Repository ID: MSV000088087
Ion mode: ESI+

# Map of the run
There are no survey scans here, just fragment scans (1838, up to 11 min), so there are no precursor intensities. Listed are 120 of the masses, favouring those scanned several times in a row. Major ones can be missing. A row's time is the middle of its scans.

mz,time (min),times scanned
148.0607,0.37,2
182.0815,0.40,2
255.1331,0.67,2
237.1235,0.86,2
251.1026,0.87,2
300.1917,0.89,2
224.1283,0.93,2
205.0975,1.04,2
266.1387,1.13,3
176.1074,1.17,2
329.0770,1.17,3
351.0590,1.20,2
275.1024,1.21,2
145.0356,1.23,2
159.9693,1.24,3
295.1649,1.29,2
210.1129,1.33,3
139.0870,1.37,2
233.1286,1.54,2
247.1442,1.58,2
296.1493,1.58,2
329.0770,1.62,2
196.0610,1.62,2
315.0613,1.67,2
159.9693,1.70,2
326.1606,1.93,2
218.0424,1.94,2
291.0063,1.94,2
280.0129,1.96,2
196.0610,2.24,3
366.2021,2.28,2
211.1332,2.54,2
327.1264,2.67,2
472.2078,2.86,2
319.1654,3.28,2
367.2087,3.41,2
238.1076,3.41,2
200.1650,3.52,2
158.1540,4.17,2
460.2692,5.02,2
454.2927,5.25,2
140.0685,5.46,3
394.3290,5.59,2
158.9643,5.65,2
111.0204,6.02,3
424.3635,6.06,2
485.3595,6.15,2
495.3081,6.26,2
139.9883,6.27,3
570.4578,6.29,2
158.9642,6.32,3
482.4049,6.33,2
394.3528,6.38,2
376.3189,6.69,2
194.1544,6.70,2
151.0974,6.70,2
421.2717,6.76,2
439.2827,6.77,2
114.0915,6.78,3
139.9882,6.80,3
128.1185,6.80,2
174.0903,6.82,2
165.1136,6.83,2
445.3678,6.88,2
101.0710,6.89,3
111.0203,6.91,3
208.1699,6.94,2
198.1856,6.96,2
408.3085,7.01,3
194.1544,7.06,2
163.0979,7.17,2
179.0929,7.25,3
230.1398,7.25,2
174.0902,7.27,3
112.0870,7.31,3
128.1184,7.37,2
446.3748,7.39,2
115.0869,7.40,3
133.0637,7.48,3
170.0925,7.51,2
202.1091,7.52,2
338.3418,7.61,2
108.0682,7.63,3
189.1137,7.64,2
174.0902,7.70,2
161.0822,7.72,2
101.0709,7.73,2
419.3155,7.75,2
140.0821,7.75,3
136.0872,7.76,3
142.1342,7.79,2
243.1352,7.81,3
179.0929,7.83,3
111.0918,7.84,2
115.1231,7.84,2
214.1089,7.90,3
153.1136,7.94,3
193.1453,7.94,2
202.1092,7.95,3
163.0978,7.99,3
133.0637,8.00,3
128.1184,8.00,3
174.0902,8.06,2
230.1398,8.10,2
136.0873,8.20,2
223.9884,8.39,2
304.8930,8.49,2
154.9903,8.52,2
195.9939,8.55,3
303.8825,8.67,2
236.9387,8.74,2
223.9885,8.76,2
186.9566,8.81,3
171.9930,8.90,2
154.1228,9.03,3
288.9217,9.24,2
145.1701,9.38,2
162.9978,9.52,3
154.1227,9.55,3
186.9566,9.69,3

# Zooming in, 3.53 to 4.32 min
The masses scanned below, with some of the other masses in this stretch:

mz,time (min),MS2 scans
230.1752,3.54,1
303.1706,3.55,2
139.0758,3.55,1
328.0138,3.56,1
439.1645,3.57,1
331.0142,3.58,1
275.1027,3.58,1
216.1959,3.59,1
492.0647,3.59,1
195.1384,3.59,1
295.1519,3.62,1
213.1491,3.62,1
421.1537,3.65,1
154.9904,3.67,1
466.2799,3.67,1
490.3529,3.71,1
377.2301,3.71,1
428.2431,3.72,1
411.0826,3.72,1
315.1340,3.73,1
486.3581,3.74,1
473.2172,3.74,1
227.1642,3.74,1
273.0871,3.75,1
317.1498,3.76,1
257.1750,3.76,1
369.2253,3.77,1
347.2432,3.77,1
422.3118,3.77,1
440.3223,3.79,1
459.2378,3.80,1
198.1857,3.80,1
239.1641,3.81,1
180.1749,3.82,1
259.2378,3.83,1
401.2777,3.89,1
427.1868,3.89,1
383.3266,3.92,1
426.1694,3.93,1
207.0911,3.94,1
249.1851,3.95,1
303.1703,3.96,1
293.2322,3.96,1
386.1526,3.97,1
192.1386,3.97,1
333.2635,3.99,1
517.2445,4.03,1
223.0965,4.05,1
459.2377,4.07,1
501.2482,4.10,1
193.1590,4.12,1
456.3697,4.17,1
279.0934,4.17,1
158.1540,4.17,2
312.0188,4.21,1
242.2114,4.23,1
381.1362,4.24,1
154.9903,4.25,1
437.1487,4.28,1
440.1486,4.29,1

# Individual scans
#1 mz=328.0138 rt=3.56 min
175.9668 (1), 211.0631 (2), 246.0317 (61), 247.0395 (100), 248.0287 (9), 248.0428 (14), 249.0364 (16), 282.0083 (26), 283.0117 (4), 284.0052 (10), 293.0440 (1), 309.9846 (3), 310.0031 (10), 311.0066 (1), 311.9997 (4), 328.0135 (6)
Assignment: [M+H]+ of C14H11Cl2NO4, probably 4',5-dihydroxydiclofenac, O=C(O)Cc1cc(O)ccc1Nc1c(Cl)cc(O)cc1Cl. Likely class: Benzene and substituted derivatives.
Candidates for C14H11Cl2NO4 [M+H]+, with the chance of each:
- 4',5-dihydroxydiclofenac, O=C(O)Cc1cc(O)ccc1Nc1c(Cl)cc(O)cc1Cl, p=0.71
- not listed, p=0.29
Fragment ions:
- m/z 328.0135 C14H12Cl2NO4+ precursor
- m/z 310.0031 C14H10Cl2NO3+ loss of H2O
- m/z 282.0083 C13H10Cl2NO2+ loss of CH2O2
- m/z 247.0395 C13H10ClNO2+•
- m/z 246.0317 C13H9ClNO2+ loss of CH3ClO2

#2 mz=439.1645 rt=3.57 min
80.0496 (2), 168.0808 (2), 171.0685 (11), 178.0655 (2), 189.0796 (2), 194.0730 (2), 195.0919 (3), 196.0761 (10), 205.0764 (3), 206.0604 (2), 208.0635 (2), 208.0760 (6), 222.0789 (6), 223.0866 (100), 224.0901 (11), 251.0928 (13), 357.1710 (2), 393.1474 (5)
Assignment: C22H24ClN6O2+; most likely C22H23ClN6O2 as [M+H]+. No structure assigned.
Fragment ions:
- m/z 251.0928 C14H11N4O+ loss of C8H13ClN2O
- m/z 223.0866 C14H11N2O+
- m/z 222.0789 C11H13ClN3+
- m/z 208.0760 C14H10NO+
- m/z 196.0761 C13H10NO+
- m/z 171.0685 C8H12ClN2+

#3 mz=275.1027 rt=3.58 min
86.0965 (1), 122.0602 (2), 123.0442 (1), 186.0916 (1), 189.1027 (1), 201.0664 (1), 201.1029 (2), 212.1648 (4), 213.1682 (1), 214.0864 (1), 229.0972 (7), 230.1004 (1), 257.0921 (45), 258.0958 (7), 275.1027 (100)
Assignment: C14H15N2O4+; most likely C14H14N2O4 as [M+H]+. No structure assigned. Likely class: Pyridines and derivatives.
Fragment ions:
- m/z 275.1027 C14H15N2O4+ precursor
- m/z 257.0921 C14H13N2O3+ loss of H2O
- m/z 229.0972 C13H13N2O2+ loss of CH2O2
- m/z 122.0602 C7H8NO+ loss of C7H7NO3

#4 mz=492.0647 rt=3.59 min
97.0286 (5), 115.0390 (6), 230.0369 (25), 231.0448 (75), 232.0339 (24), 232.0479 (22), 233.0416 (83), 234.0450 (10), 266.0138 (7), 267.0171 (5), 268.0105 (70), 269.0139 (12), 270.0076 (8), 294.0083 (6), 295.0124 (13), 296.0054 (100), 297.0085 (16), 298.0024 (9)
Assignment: Low-mass fragments fit 115.0390 C5H7O3+, 97.0286 C5H5O2+.

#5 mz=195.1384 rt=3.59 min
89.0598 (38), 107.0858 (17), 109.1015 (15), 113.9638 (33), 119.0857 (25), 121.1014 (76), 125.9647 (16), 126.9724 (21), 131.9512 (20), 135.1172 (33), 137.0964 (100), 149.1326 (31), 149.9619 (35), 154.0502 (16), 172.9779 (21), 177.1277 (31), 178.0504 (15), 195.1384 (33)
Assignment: Ion formula C12H19O2+; adduct and structure open.
Fragment ions:
- m/z 195.1384 C12H19O2+ precursor
- m/z 177.1277 C12H17O+ loss of H2O
- m/z 149.1326 C11H17+ loss of CH2O2
- m/z 137.0964 C9H13O+ loss of C3H6O
- m/z 135.1172 C10H15+ loss of C2H4O2
- m/z 121.1014 C9H13+ loss of C3H6O2
- m/z 119.0857 C9H11+ loss of C3H8O2
- m/z 109.1015 C8H13+ loss of C4H6O2
- m/z 107.0858 C8H11+ loss of C4H8O2

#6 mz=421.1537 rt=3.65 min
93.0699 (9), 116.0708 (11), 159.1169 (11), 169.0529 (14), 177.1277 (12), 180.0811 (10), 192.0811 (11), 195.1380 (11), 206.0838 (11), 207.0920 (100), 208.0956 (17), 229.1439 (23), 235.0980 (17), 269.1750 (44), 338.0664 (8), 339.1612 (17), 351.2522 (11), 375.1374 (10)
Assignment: Likely Losartan Carboxaldehyde, CCCCc1nc(Cl)c(C=O)n1Cc1ccc(-c2ccccc2-c2nn[nH]n2)cc1 or a close isomer (C22H21ClN6O, [M+H]+).
Candidates for C22H21ClN6O [M+H]+, with the chance of each:
- Losartan Carboxaldehyde, CCCCc1nc(Cl)c(C=O)n1Cc1ccc(-c2ccccc2-c2nn[nH]n2)cc1, p=0.40
- not listed, p=0.60
Fragment ions:
- m/z 339.1612 C22H19N4+ loss of H3ClN2O
- m/z 235.0980 C14H11N4+ loss of C8H11ClN2O
- m/z 207.0920 C14H11N2+
- m/z 206.0838 C14H10N2+•
- m/z 192.0811 C14H10N+
- m/z 180.0811 C13H10N+
- m/z 177.1277 C12H17O+
- m/z 169.0529 C8H10ClN2+
- m/z 159.1169 C12H15+
- m/z 93.0699 C7H9+

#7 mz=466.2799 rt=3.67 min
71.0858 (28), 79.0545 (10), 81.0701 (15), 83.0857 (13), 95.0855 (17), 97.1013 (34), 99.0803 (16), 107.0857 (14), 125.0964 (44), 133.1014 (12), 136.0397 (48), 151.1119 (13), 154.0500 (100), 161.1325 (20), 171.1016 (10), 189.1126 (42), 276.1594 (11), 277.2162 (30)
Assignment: C25H40NO7+; most likely C25H39NO7 as [M+H]+. No structure assigned.
Fragment ions:
- m/z 277.2162 C18H29O2+ loss of C7H11NO5
- m/z 276.1594 C16H22NO3+ loss of C9H18O4
- m/z 189.1126 C9H17O4+
- m/z 171.1016 C9H15O3+
- m/z 161.1325 C12H17+
- m/z 154.0500 C7H8NO3+
- m/z 151.1119 C10H15O+
- m/z 136.0397 C7H6NO2+
- m/z 133.1014 C10H13+
- m/z 125.0964 C8H13O+
- m/z 107.0857 C8H11+
- m/z 99.0803 C6H11O+
- m/z 97.1013 C7H13+
- m/z 95.0855 C7H11+
- m/z 83.0857 C6H11+
- m/z 81.0701 C6H9+
- m/z 79.0545 C6H7+
- m/z 71.0858 C5H11+

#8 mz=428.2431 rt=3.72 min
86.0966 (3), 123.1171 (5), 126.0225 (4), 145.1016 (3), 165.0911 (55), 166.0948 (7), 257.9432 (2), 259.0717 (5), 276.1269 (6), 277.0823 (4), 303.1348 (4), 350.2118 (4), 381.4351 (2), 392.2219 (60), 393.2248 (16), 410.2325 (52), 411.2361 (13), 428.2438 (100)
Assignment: Ion formula C25H34NO5+; adduct and structure open.
Fragment ions:
- m/z 428.2438 C25H34NO5+ precursor
- m/z 410.2325 C25H32NO4+ loss of H2O
- m/z 392.2219 C25H30NO3+ loss of 2 H2O
- m/z 350.2118 C23H28NO2+ loss of C2H6O3
- m/z 165.0911 C10H13O2+
- m/z 145.1016 C11H13+
- m/z 123.1171 C9H15+
- m/z 86.0966 C5H12N+

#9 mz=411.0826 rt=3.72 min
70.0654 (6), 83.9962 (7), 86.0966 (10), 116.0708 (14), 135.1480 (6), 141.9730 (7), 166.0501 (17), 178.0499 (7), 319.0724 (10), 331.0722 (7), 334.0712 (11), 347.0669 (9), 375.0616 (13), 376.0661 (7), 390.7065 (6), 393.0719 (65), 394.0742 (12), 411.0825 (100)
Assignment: Best ion formula, uncertain: C20H15N2O8+.
Candidates for C20H14N2O8 [M+H]+, with the chance of each:
- O=C1C=C(Nc2ccc(O)c(C(=O)O)c2)C(=O)C=C1Nc1ccc(O)c(C(=O)O)c1, p=0.14
- O=C(O)c1cc(C(=O)O)cc(C2=CNN(c3cc(C(=O)O)cc(C(=O)O)c3)C=C2)c1, p=0.03
- not listed, p=0.83
Fragment ions:
- m/z 411.0825 C20H15N2O8+ precursor
- m/z 393.0719 C20H13N2O7+ loss of H2O
- m/z 375.0616 C20H11N2O6+ loss of 2 H2O
- m/z 347.0669 C19H11N2O5+ loss of CH2O2 + H2O
- m/z 334.0712 C19H12NO5+ loss of CH3NO3
- m/z 331.0722 C19H11N2O4+ loss of CH4O4
- m/z 319.0724 C18H11N2O4+ loss of C2H4O4
- m/z 178.0499 C9H8NO3+
- m/z 166.0501 C8H8NO3+
- m/z 83.9962 C2N2O2+•

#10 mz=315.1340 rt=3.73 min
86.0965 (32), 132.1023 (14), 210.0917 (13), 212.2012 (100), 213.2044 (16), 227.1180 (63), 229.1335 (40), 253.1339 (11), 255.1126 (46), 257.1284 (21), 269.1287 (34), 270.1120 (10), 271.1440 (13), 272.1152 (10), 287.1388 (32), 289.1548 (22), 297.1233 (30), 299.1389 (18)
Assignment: Best ion formula, uncertain: C17H19N2O4+. This scan alone may not settle the call.
Fragment ions:
- m/z 297.1233 C17H17N2O3+ loss of H2O
- m/z 287.1388 C16H19N2O3+ loss of CO
- m/z 271.1440 C16H19N2O2+ loss of CO2
- m/z 270.1120 C16H16NO3+ loss of CH3NO
- m/z 269.1287 C16H17N2O2+ loss of CH2O2
- m/z 257.1284 C15H17N2O2+ loss of C2H2O2
- m/z 255.1126 C15H15N2O2+ loss of C2H4O2
- m/z 253.1339 C16H17N2O+ loss of CH2O3
- m/z 229.1335 C14H17N2O+ loss of C3H2O3
- m/z 227.1180 C14H15N2O+ loss of C3H4O3
- m/z 210.0917 C14H12NO+ loss of C3H7NO3
- m/z 86.0965 C5H12N+

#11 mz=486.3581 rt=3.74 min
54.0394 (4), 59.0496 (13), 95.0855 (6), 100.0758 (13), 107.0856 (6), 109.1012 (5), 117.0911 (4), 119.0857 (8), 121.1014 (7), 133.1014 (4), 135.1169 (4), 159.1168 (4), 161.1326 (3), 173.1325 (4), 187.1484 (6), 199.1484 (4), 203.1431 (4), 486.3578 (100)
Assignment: Best ion formula, uncertain: C30H48NO4+.
Fragment ions:
- m/z 486.3578 C30H48NO4+ precursor
- m/z 203.1431 C14H19O+
- m/z 199.1484 C15H19+
- m/z 187.1484 C14H19+
- m/z 173.1325 C13H17+
- m/z 161.1326 C12H17+
- m/z 159.1168 C12H15+
- m/z 135.1169 C10H15+
- m/z 133.1014 C10H13+
- m/z 121.1014 C9H13+
- m/z 119.0857 C9H11+
- m/z 117.0911 C6H13O2+
- m/z 109.1012 C8H13+
- m/z 107.0856 C8H11+
- m/z 100.0758 C5H10NO+
- m/z 95.0855 C7H11+
- m/z 59.0496 C3H7O+

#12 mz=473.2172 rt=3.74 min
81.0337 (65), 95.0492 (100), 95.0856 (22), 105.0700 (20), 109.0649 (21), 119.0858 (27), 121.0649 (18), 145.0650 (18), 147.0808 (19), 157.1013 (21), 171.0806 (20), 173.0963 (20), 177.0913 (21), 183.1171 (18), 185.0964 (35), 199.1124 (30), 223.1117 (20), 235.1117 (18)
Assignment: C26H33O8+; most likely C26H32O8 as [M+H]+. No structure assigned.
Candidates for C26H32O8 [M+H]+, with the chance of each:
- deoxylimonoic acid, CC1=C2CC(=O)OC(c3ccoc3)C2(C)CCC1C12COC(=O)CC1OC(C)(C)C2CC(=O)O, p=0.26
- C=C1C2CCC3(C)C(c4ccoc4)OC(=O)CC13OC1CC(=O)OC(C)(C)C(C(=O)OC)C12C, p=0.06
- CC1(C)OC2CC(=O)OCC23C1CC(=O)C1(C)C3CCC2(C)C(c3ccoc3)OC(=O)CC21O, p=0.04
- C=C1C2CCC3(C)C(c4ccoc4)OC(=O)CC13OC1CC(=O)C(C)(C)C(C(O)C(=O)O)C12C, p=0.04
- not listed, p=0.60
Fragment ions:
- m/z 235.1117 C17H15O+
- m/z 223.1117 C16H15O+
- m/z 199.1124 C14H15O+
- m/z 185.0964 C13H13O+
- m/z 183.1171 C14H15+
- m/z 177.0913 C11H13O2+
- m/z 173.0963 C12H13O+
- m/z 171.0806 C12H11O+
- m/z 157.1013 C12H13+
- m/z 147.0808 C10H11O+
- m/z 145.0650 C10H9O+
- m/z 121.0649 C8H9O+
- m/z 119.0858 C9H11+
- m/z 109.0649 C7H9O+
- m/z 105.0700 C8H9+
- m/z 95.0856 C7H11+
- m/z 95.0492 C6H7O+
- m/z 81.0337 C5H5O+

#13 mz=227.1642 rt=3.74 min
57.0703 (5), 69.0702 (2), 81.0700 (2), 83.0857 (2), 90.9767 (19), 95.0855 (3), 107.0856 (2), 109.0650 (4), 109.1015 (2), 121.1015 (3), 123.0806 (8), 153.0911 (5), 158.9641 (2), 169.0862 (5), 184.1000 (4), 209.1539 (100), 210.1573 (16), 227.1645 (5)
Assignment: Ion formula C13H23O3+; adduct and structure open.
Fragment ions:
- m/z 227.1645 C13H23O3+ precursor
- m/z 209.1539 C13H21O2+ loss of H2O
- m/z 169.0862 C9H13O3+ loss of C4H10
- m/z 153.0911 C9H13O2+ loss of C4H10O
- m/z 123.0806 C8H11O+ loss of C5H12O2
- m/z 57.0703 C4H9+ loss of C9H14O3

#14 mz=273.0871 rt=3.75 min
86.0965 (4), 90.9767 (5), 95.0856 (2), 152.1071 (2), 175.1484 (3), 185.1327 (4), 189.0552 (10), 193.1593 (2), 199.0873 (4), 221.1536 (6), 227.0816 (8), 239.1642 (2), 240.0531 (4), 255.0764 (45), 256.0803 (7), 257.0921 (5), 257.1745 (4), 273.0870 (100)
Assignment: C14H13N2O4+; most likely C14H12N2O4 as [M+H]+. No structure assigned.
Fragment ions:
- m/z 273.0870 C14H13N2O4+ precursor
- m/z 255.0764 C14H11N2O3+ loss of H2O
- m/z 227.0816 C13H11N2O2+ loss of CH2O2
- m/z 199.0873 C12H11N2O+ loss of C2H2O3
- m/z 189.0552 C11H9O3+ loss of C3H4N2O

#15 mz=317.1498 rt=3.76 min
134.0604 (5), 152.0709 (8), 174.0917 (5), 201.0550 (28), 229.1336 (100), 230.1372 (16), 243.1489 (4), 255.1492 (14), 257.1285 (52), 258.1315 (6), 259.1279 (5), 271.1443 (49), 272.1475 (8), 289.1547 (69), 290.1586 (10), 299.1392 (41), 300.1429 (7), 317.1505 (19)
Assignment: C17H21N2O4+; most likely C17H20N2O4 as [M+H]+. No structure assigned. Likely class: Tetrapyrroles and derivatives.
Candidates for C17H20N2O4 [M+H]+, with the chance of each:
- CCC1=C(C)C(=O)NC1=Cc1[nH]c(C=O)c(CCC(=O)O)c1C (in silico), p=0.11
- CCC1=C(C)C(=Cc2[nH]c(C=O)c(CCC(=O)O)c2C)NC1=O (in silico), p=0.05
- not listed, p=0.84
Fragment ions:
- m/z 317.1505 C17H21N2O4+ precursor
- m/z 299.1392 C17H19N2O3+ loss of H2O
- m/z 289.1547 C16H21N2O3+ loss of CO
- m/z 271.1443 C16H19N2O2+ loss of CH2O2
- m/z 257.1285 C15H17N2O2+ loss of C2H4O2
- m/z 255.1492 C16H19N2O+ loss of CH2O3
- m/z 243.1489 C15H19N2O+ loss of C2H2O3
- m/z 229.1336 C14H17N2O+ loss of C3H4O3
- m/z 201.0550 C12H9O3+ loss of C5H12N2O
- m/z 174.0917 C11H12NO+ loss of C6H9NO3
- m/z 152.0709 C8H10NO2+ loss of C9H11NO2
- m/z 134.0604 C8H8NO+ loss of C9H13NO3

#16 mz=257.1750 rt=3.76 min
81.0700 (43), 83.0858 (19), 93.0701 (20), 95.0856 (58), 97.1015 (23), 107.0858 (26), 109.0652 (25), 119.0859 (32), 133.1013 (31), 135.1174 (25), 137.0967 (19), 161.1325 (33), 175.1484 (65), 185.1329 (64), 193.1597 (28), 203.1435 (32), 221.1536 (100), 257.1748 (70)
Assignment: Tentatively the lipid FA 14:2;O2 (C14H24O4, [M+H]+).
Fragment ions:
- m/z 257.1748 C14H25O4+ precursor
- m/z 221.1536 C14H21O2+ loss of 2 H2O
- m/z 203.1435 C14H19O+ loss of 3 H2O
- m/z 193.1597 C13H21O+ loss of CH2O2 + H2O
- m/z 185.1329 C14H17+
- m/z 175.1484 C13H19+
- m/z 161.1325 C12H17+
- m/z 137.0967 C9H13O+ loss of C5H12O3
- m/z 135.1174 C10H15+ loss of C4H10O4
- m/z 133.1013 C10H13+
- m/z 119.0859 C9H11+
- m/z 109.0652 C7H9O+ loss of C7H16O3
- m/z 107.0858 C8H11+ loss of C6H14O4
- m/z 97.1015 C7H13+ loss of C7H12O4
- m/z 95.0856 C7H11+ loss of C7H14O4
- m/z 93.0701 C7H9+ loss of C7H16O4
- m/z 83.0858 C6H11+ loss of C8H14O4
- m/z 81.0700 C6H9+ loss of C8H16O4

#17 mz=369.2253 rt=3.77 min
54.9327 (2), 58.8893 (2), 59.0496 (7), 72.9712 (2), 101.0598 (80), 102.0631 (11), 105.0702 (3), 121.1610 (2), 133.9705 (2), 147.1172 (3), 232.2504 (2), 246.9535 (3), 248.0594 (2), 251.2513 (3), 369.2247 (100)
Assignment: C18H34NaO6+; most likely C18H34O6 as [M+Na]+. No structure assigned. Another ion of the same compound would help confirm this.
Fragment ions:
- m/z 369.2247 C18H34NaO6+ precursor
- m/z 105.0702 C8H9+
- m/z 101.0598 C5H9O2+
- m/z 59.0496 C3H7O+

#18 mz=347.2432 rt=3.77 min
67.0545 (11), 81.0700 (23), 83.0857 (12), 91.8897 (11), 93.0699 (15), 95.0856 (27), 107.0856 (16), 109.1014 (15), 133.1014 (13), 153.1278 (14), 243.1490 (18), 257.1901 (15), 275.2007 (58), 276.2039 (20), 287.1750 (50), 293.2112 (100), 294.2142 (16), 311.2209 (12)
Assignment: Comes out with scan 17, and the two masses fit one molecule, C18H34O6, as [M+Na]+ there and [M+H]+ here. So this ion is probably C18H35O6+.
Fragment ions:
- m/z 311.2209 C18H31O4+ loss of 2 H2O
- m/z 293.2112 C18H29O3+ loss of 3 H2O
- m/z 275.2007 C18H27O2+
- m/z 257.1901 C18H25O+
- m/z 153.1278 C10H17O+ loss of C8H18O5
- m/z 133.1014 C10H13+
- m/z 109.1014 C8H13+
- m/z 107.0856 C8H11+
- m/z 95.0856 C7H11+
- m/z 93.0699 C7H9+
- m/z 83.0857 C6H11+
- m/z 81.0700 C6H9+
- m/z 67.0545 C5H7+

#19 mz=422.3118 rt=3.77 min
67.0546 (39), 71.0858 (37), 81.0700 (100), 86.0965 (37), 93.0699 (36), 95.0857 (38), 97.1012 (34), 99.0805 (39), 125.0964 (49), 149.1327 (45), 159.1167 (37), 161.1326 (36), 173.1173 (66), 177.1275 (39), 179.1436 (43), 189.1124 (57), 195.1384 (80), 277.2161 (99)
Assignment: Ion formula C21H44NO7+; adduct and structure open. Likely class: Fatty Acyls.
Fragment ions:
- m/z 277.2161 C18H29O2+
- m/z 195.1384 C12H19O2+
- m/z 189.1124 C9H17O4+
- m/z 179.1436 C12H19O+
- m/z 177.1275 C12H17O+
- m/z 173.1173 C9H17O3+
- m/z 161.1326 C12H17+
- m/z 159.1167 C12H15+
- m/z 149.1327 C11H17+
- m/z 125.0964 C8H13O+
- m/z 99.0805 C6H11O+
- m/z 97.1012 C7H13+
- m/z 95.0857 C7H11+
- m/z 93.0699 C7H9+
- m/z 81.0700 C6H9+
- m/z 71.0858 C5H11+
- m/z 67.0546 C5H7+

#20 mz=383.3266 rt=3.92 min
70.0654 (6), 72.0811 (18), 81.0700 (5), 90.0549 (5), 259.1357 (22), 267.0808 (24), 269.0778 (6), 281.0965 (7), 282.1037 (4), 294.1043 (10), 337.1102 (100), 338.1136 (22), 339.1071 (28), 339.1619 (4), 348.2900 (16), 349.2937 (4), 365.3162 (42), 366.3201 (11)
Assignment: Ion formula C22H43N2O3+; adduct and structure open. This scan alone may not settle the call.

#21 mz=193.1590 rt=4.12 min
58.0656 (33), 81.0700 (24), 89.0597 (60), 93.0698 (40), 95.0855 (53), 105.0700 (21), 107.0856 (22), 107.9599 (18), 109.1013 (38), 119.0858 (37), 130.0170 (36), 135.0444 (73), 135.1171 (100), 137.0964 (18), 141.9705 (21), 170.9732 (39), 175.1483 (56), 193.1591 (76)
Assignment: Ion formula C13H21O+; adduct and structure open. May be an in-source fragment.
Fragment ions:
- m/z 193.1591 C13H21O+ precursor
- m/z 175.1483 C13H19+ loss of H2O
- m/z 137.0964 C9H13O+ loss of C4H8
- m/z 135.1171 C10H15+ loss of C3H6O
- m/z 119.0858 C9H11+ loss of C4H10O
- m/z 109.1013 C8H13+ loss of C5H8O
- m/z 107.0856 C8H11+ loss of C5H10O
- m/z 105.0700 C8H9+ loss of C5H12O
- m/z 95.0855 C7H11+ loss of C6H10O
- m/z 93.0698 C7H9+ loss of C6H12O
- m/z 81.0700 C6H9+ loss of C7H12O

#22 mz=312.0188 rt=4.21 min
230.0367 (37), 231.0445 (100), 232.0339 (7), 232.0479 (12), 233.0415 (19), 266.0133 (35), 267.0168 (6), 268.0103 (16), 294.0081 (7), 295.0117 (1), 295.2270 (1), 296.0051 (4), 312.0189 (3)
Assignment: [M+H]+ of C14H11Cl2NO3: 5-Hydroxy Diclofenac, O=C(O)Cc1cc(O)ccc1Nc1c(Cl)cccc1Cl, or an isomer much like it. Likely class: Benzene and substituted derivatives.
Fragment ions:
- m/z 312.0189 C14H12Cl2NO3+ precursor
- m/z 294.0081 C14H10Cl2NO2+ loss of H2O
- m/z 266.0133 C13H10Cl2NO+ loss of CH2O2
- m/z 231.0445 C13H10ClNO+•
- m/z 230.0367 C13H9ClNO+ loss of CH3ClO2

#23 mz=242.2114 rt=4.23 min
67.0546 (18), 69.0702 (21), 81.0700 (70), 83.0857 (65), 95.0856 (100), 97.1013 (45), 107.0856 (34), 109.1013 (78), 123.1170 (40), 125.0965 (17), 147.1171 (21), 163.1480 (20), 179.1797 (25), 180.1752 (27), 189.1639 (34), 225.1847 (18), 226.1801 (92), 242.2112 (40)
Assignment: Ion formula C14H28NO2+; adduct and structure open.
Fragment ions:
- m/z 242.2112 C14H28NO2+ precursor
- m/z 226.1801 C13H24NO2+ loss of CH4
- m/z 225.1847 C14H25O2+ loss of NH3
- m/z 189.1639 C14H21+ loss of 2 H2O + NH3
- m/z 180.1752 C12H22N+ loss of C2H6O2
- m/z 179.1797 C13H23+ loss of CH5NO2
- m/z 163.1480 C12H19+
- m/z 147.1171 C11H15+
- m/z 125.0965 C8H13O+ loss of C6H15NO
- m/z 123.1170 C9H15+ loss of C5H13NO2
- m/z 109.1013 C8H13+ loss of C6H15NO2
- m/z 107.0856 C8H11+
- m/z 97.1013 C7H13+ loss of C7H15NO2
- m/z 95.0856 C7H11+ loss of C7H17NO2
- m/z 83.0857 C6H11+ loss of C8H17NO2
- m/z 81.0700 C6H9+ loss of C8H19NO2
- m/z 69.0702 C5H9+ loss of C9H19NO2
- m/z 67.0546 C5H7+ loss of C9H21NO2

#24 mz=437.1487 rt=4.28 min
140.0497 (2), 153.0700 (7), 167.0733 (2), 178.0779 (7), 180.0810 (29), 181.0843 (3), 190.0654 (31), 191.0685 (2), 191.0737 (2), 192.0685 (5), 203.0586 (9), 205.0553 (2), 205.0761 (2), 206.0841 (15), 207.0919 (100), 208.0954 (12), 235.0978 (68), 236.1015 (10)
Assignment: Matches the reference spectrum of Losartan carboxylic acid. Formula C22H21ClN6O2, ion [M+H]+, structure CCCCc1nc(Cl)c(C(=O)O)n1Cc1ccc(-c2ccccc2-c2nn[nH]n2)cc1. Class: Benzenoids / Benzene and substituted derivatives.
Fragment ions:
- m/z 235.0978 C14H11N4+ from *Cc1ccc(-c2ccccc2-c2nn[nH]n2)cc1
- m/z 207.0919 C14H11N2+
- m/z 206.0841 C14H10N2+•
- m/z 205.0761 C14H9N2+
- m/z 203.0586 C8H12ClN2O2+ from *n1c(CCCC)nc(Cl)c1C(=O)O
- m/z 190.0654 C14H8N+
- m/z 180.0810 C13H10N+
- m/z 153.0700 C12H9+
- m/z 140.0497 C10H6N+

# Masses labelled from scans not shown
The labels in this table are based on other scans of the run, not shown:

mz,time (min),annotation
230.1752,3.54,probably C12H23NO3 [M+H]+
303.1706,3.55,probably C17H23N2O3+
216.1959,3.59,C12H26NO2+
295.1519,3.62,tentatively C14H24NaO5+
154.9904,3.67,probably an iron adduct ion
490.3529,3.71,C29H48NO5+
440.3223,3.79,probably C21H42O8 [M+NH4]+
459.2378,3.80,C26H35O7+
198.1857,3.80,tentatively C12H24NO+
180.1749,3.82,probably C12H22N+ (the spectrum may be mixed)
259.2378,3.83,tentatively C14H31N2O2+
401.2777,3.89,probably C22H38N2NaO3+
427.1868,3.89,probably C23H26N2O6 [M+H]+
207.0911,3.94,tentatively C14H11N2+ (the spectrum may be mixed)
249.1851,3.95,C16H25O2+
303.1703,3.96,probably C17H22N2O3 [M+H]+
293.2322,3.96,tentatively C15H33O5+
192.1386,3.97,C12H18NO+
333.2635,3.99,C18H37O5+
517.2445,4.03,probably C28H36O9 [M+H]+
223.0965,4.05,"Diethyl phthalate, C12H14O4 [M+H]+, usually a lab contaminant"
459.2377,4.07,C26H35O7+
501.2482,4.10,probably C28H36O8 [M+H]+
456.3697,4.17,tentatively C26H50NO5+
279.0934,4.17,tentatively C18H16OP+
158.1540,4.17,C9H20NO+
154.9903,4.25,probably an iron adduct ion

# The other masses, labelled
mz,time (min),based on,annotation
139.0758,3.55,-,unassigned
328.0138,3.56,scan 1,"likely 4',5-dihydroxydiclofenac, C14H11Cl2NO4 [M+H]+"
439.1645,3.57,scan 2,probably C22H23ClN6O2 [M+H]+
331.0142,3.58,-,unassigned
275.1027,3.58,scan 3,probably C14H14N2O4 [M+H]+
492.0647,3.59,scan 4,unassigned
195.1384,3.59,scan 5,C12H19O2+
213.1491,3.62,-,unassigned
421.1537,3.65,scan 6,"likely Losartan Carboxaldehyde or an isomer, C22H21ClN6O [M+H]+"
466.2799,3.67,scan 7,probably C25H39NO7 [M+H]+
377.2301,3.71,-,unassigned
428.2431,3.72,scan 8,C25H34NO5+
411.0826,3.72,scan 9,tentatively C20H15N2O8+
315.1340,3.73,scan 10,tentatively C17H19N2O4+
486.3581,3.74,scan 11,tentatively C30H48NO4+
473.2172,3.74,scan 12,probably C26H32O8 [M+H]+
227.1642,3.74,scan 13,C13H23O3+
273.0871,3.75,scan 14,probably C14H12N2O4 [M+H]+
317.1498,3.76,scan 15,probably C17H20N2O4 [M+H]+
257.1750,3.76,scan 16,"tentatively FA 14:2;O2, C14H24O4 [M+H]+"
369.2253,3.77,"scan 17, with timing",probably [M+Na]+ of the molecule that gives 347.2432 (C18H34O6)
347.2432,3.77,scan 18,probably C18H34O6 [M+H]+
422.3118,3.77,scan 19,C21H44NO7+
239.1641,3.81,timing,probably [M+H-H2O]+ of the molecule that gives 257.1750 (tentatively FA 14:2;O2)
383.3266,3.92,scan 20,probably C22H43N2O3+
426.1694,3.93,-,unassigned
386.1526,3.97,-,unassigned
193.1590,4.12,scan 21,C13H21O+
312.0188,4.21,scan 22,"5-Hydroxy Diclofenac or an isomer, C14H11Cl2NO3 [M+H]+"
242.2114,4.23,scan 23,C14H28NO2+
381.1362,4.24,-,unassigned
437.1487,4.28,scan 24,"putatively Losartan carboxylic acid, C22H21ClN6O2 [M+H]+"
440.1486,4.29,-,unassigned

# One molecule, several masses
- At 3.76 min, 2 masses probably come from one molecule, tentatively FA 14:2;O2 (C14H24O4): 257.1750 [M+H]+ and 239.1641 [M+H-H2O]+.
- At 3.77 min, 2 masses probably come from one molecule, C18H34O6: 347.2432 [M+H]+ and 369.2253 [M+Na]+.